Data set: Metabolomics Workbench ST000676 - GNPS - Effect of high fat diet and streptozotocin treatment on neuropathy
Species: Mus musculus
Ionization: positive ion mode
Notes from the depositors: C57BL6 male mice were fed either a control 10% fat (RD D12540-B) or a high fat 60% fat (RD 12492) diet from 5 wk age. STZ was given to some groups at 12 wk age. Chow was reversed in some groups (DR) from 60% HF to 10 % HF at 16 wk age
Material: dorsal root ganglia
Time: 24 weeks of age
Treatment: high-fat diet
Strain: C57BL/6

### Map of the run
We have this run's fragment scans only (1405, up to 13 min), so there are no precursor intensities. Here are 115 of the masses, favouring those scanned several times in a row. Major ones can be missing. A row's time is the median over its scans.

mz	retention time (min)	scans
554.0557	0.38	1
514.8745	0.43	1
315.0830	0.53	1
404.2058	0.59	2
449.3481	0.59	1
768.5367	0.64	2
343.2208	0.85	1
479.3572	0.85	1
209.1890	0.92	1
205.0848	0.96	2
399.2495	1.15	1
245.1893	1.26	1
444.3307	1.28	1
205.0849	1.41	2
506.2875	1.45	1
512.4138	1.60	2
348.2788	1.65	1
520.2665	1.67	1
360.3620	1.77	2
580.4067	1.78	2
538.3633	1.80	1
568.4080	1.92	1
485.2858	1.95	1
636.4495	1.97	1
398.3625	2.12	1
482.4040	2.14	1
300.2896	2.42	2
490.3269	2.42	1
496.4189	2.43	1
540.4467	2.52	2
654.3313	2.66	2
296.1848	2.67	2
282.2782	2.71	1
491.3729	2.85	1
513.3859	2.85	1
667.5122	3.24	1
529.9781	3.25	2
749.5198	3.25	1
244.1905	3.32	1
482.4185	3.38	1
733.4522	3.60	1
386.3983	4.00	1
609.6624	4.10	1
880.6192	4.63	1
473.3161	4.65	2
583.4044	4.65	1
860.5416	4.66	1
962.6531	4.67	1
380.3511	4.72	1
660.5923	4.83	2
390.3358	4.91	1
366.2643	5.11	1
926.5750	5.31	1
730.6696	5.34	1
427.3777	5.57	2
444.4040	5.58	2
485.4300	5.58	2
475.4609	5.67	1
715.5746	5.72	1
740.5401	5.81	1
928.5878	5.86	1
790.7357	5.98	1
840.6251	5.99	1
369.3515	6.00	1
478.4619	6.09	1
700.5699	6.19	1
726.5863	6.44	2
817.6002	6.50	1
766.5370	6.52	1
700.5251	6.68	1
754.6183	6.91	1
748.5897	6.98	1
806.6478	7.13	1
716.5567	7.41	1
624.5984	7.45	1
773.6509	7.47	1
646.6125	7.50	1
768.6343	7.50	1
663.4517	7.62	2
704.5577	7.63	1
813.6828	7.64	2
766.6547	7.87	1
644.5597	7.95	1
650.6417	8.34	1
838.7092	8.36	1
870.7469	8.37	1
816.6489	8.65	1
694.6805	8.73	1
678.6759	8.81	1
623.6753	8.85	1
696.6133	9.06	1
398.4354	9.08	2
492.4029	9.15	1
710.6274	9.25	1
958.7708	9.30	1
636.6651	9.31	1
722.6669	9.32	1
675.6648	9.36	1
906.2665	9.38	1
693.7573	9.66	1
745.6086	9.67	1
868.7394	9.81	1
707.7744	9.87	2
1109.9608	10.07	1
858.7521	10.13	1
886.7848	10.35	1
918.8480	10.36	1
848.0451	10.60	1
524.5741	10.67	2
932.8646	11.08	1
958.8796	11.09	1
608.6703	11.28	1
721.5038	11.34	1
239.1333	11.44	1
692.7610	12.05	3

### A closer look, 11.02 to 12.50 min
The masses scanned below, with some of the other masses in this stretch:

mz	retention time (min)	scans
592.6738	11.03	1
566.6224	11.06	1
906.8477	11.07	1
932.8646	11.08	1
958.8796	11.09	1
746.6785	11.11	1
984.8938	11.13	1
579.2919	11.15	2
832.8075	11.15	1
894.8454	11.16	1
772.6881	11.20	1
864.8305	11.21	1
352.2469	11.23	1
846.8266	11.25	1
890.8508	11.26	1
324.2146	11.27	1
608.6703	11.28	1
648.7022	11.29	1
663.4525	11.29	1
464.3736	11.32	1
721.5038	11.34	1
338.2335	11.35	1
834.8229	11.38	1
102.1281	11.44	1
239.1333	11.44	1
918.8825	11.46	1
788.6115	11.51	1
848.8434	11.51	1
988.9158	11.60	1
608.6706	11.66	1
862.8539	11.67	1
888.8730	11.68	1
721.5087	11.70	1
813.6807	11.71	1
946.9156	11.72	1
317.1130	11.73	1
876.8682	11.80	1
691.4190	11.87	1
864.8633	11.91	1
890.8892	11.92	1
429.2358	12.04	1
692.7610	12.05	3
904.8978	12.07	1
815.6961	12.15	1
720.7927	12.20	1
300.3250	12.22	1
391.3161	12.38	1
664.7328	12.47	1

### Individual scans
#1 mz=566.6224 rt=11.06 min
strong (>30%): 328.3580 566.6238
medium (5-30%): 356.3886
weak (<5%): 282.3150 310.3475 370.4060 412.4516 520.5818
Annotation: The ion is C38H80NO+. (p = 0.98). Class: Organonitrogen compounds.
Assigned peaks:
  566.6238 precursor
  356.3886 C23H50NO+
  328.3580 C21H46NO+
Ranked candidates for C38H79NO [M+H]+:
  7% N-ethyl-N-octadecyloctadecan-1-amine oxide, CCCCCCCCCCCCCCCCCC[N+]([O-])(CC)CCCCCCCCCCCCCCCCCC
  5% N-ethoxy-N-octadecyloctadecan-1-amine, CCCCCCCCCCCCCCCCCCN(CCCCCCCCCCCCCCCCCC)OCC
  88% not listed

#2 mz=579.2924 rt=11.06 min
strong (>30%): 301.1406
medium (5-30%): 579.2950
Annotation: Tentative composition C32H44NaO8+. (p = 0.82).
Assigned peaks:
  579.2950 precursor
  301.1406 C16H22NaO4+

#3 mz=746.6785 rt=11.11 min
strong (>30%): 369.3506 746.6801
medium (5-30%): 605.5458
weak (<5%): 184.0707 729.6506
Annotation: Lipid: CE 24:4 (C51H84O2, [M+NH4]+). The chain is known only by its carbons and double bonds.
Assigned peaks:
  746.6801 precursor
  369.3506 C27H45+

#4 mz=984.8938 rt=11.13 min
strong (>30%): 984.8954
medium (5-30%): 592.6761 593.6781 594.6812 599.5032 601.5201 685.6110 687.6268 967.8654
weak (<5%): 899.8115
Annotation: The ion is C63H118NO6+. (p = 0.99).
Assigned peaks:
  984.8954 precursor
  967.8654 C63H115O6+ (loss of NH3)
  687.6268 C45H83O4+
  685.6110 C45H81O4+
  601.5201 C39H69O4+
  599.5032 C39H67O4+
  592.6761 C41H86N+

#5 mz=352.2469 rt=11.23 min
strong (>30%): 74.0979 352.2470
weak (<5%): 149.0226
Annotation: The ion is C20H34NO4+. This scan alone may not settle the call.

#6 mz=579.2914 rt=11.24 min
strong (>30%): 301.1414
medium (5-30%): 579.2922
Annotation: The ion is C32H44NaO8+. This scan alone may not settle the call. (p = 0.97)

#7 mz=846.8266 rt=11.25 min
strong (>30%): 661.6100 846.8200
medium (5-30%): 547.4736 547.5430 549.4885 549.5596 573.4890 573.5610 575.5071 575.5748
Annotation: Tentative composition C55H108NO4+. This ion alone may not settle the call. (p = 0.51).
Assigned peaks:
  846.8200 precursor
  661.6100 C43H81O4+
  575.5748 C39H75O2+
  573.5610 C39H73O2+
  549.5596 C37H73O2+
  549.4885 C35H65O4+
  547.5430 C37H71O2+

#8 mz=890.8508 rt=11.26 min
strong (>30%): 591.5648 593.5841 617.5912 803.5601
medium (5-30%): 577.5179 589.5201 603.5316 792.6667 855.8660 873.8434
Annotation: Tentative composition C57H112NO5+. This scan alone may not settle the call.

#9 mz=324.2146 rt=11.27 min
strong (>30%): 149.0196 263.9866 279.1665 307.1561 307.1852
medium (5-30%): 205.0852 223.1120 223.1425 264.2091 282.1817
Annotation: Tentative composition C18H30NO4+. This scan alone may not settle the call.

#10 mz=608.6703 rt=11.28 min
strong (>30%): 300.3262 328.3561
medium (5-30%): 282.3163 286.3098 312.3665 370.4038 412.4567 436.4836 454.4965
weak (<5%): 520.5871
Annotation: Tentative composition C41H86NO+. (p = 0.75).
Assigned peaks:
  454.4965 C30H64NO+
  370.4038 C24H52NO+
  328.3561 C21H46NO+
  300.3262 C19H42NO+
  286.3098 C18H40NO+
  282.3163 C19H40N+

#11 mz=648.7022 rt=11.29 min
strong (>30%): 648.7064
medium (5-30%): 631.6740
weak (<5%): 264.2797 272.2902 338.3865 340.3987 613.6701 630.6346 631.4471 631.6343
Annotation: Formula candidates: C44H90NO+ 0.57. Neutral losses: NH3 to 631.6740.

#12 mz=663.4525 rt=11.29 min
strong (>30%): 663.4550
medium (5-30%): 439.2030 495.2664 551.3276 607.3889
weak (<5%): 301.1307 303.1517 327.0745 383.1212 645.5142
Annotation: Likely Tris(2,4-di-tert-butylphenyl)phosphate, CC(C)(C)c1ccc(OP(=O)(Oc2ccc(C(C)(C)C)cc2C(C)(C)C)Oc2ccc(C(C)(C)C)cc2C(C)(C)C)c(C(C)(C)C)c1 or a close isomer (C42H63O4P, [M+H]+). (p = 0.74).
Assigned peaks:
  663.4550 precursor
  607.3889 C38H56O4P+ (loss of C4H8)
  551.3276 C34H48O4P+
  495.2664 C30H40O4P+
  439.2030 C26H32O4P+
Ranked candidates for C42H63O4P [M+H]+:
  39% Tris(2,4-di-tert-butylphenyl)phosphate, CC(C)(C)c1ccc(OP(=O)(Oc2ccc(C(C)(C)C)cc2C(C)(C)C)Oc2ccc(C(C)(C)C)cc2C(C)(C)C)c(C(C)(C)C)c1
  4% tris(3,5-ditert-butylphenyl) phosphate, CC(C)(C)c1cc(OP(=O)(Oc2cc(C(C)(C)C)cc(C(C)(C)C)c2)Oc2cc(C(C)(C)C)cc(C(C)(C)C)c2)cc(C(C)(C)C)c1
  57% not listed

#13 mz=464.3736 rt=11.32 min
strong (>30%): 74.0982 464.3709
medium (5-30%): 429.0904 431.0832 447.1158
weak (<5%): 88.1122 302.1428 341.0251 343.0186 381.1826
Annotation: Tentative composition C28H50NO4+. This scan alone may not settle the call.

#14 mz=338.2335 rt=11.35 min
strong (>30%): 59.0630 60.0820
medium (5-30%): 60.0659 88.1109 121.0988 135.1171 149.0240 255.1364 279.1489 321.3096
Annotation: Fragments with one fitting formula: 135.1171 C10H15+.

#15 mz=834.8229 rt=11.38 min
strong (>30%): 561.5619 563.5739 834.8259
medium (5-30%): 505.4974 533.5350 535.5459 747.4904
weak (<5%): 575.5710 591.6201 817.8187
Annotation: Tentative composition C54H108NO4+. (p = 0.63).
Assigned peaks:
  834.8259 precursor
  563.5739 C38H75O2+
  561.5619 C38H73O2+
  535.5459 C36H71O2+
  505.4974 C34H65O2+

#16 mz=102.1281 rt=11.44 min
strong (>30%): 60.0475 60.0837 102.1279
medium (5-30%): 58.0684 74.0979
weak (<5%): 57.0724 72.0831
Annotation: Tentative composition C6H16N+.

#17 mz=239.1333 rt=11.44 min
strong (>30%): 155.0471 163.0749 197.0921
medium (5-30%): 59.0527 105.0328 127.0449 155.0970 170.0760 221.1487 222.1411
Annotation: Unknown.

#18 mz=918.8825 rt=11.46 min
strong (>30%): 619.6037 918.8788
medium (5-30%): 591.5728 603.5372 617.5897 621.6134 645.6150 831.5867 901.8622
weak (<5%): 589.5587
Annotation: Tentative composition C59H116NO5+.
Assigned peaks:
  918.8788 precursor
  901.8622 C59H113O5+ (loss of NH3)
  645.6150 C43H81O3+
  621.6134 C41H81O3+
  619.6037 C41H79O3+
  617.5897 C41H77O3+
  591.5728 C39H75O3+

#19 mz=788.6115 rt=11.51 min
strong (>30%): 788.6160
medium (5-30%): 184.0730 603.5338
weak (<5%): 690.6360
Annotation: Likely formula C44H86NO8P ([M+H]+, ion C44H87NO8P+). (p = 0.78).
Assigned peaks:
  788.6160 precursor
  603.5338 C39H71O4+
  184.0730 C5H15NO4P+

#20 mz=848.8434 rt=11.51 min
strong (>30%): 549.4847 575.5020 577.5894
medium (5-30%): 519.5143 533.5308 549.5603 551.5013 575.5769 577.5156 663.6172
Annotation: Tentative composition C55H110NO4+. This ion alone may not settle the call. (p = 0.67).
Assigned peaks:
  577.5894 C39H77O2+
  575.5769 C39H75O2+
  551.5013 C35H67O4+
  549.5603 C37H73O2+
  533.5308 C36H69O2+
  519.5143 C35H67O2+

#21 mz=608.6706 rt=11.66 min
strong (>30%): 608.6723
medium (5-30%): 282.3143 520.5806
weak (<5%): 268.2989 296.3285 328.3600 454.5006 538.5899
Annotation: The ion is C41H86NO+. (p = 0.98).
Assigned peaks:
  608.6723 precursor
  538.5899 C36H76NO+ (loss of C5H10)
  520.5806 C36H74N+ (loss of C5H12O)
  454.5006 C30H64NO+
  282.3143 C19H40N+
  268.2989 C18H38N+

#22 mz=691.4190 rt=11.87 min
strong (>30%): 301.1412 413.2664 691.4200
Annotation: Tentative composition C40H60NaO8+. This scan alone may not settle the call. (p = 0.88)

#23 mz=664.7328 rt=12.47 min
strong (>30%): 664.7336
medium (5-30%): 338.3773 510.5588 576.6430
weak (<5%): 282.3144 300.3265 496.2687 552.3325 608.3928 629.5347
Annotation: Tentative composition C45H94NO+. (p = 0.54).
Assigned peaks:
  664.7336 precursor
  576.6430 C40H82N+ (loss of C5H12O)
  510.5588 C34H72NO+
  338.3773 C23H48N+
  300.3265 C19H42NO+
  282.3144 C19H40N+

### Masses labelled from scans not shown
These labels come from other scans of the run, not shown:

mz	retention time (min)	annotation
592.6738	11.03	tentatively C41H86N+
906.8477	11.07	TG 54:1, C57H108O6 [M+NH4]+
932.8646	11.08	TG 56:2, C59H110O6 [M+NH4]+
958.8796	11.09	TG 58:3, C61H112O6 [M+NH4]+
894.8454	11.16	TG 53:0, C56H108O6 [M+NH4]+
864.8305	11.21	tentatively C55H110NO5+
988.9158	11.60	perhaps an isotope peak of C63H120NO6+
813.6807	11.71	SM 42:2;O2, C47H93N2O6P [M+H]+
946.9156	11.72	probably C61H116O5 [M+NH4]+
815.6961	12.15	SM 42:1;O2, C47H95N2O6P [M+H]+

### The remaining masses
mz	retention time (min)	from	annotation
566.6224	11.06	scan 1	C38H80NO+
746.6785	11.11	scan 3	CE 24:4, C51H84O2 [M+NH4]+
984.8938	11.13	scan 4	C63H118NO6+
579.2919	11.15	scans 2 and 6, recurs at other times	tentatively C32H44NaO8+ (perhaps background, or a peak's tail)
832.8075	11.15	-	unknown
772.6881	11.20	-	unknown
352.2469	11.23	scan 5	probably C20H34NO4+
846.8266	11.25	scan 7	tentatively C55H108NO4+
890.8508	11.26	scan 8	tentatively C57H112NO5+
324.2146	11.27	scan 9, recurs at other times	tentatively C18H30NO4+ (perhaps background, or a peak's tail)
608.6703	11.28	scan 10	tentatively C41H86NO+
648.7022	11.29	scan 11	unknown
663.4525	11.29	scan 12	likely Tris(2,4-di-tert-butylphenyl)phosphate or an isomer, C42H63O4P [M+H]+, usually a lab contaminant
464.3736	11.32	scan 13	tentatively C28H50NO4+
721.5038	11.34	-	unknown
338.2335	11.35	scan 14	unknown
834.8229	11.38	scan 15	tentatively C54H108NO4+
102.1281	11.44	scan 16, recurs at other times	tentatively C6H16N+ (perhaps background, or a peak's tail)
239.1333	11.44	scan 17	unknown
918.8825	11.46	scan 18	tentatively C59H116NO5+
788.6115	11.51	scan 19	probably C44H86NO8P [M+H]+
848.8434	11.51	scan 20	tentatively C55H110NO4+
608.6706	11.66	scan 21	C41H86NO+
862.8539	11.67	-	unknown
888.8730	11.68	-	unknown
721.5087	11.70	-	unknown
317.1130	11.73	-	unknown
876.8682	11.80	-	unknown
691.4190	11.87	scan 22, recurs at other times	tentatively C40H60NaO8+ (perhaps background, or a peak's tail)
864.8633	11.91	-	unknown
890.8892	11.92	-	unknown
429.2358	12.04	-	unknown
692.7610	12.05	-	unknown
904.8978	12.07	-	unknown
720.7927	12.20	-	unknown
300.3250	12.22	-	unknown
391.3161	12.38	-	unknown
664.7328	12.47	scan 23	tentatively C45H94NO+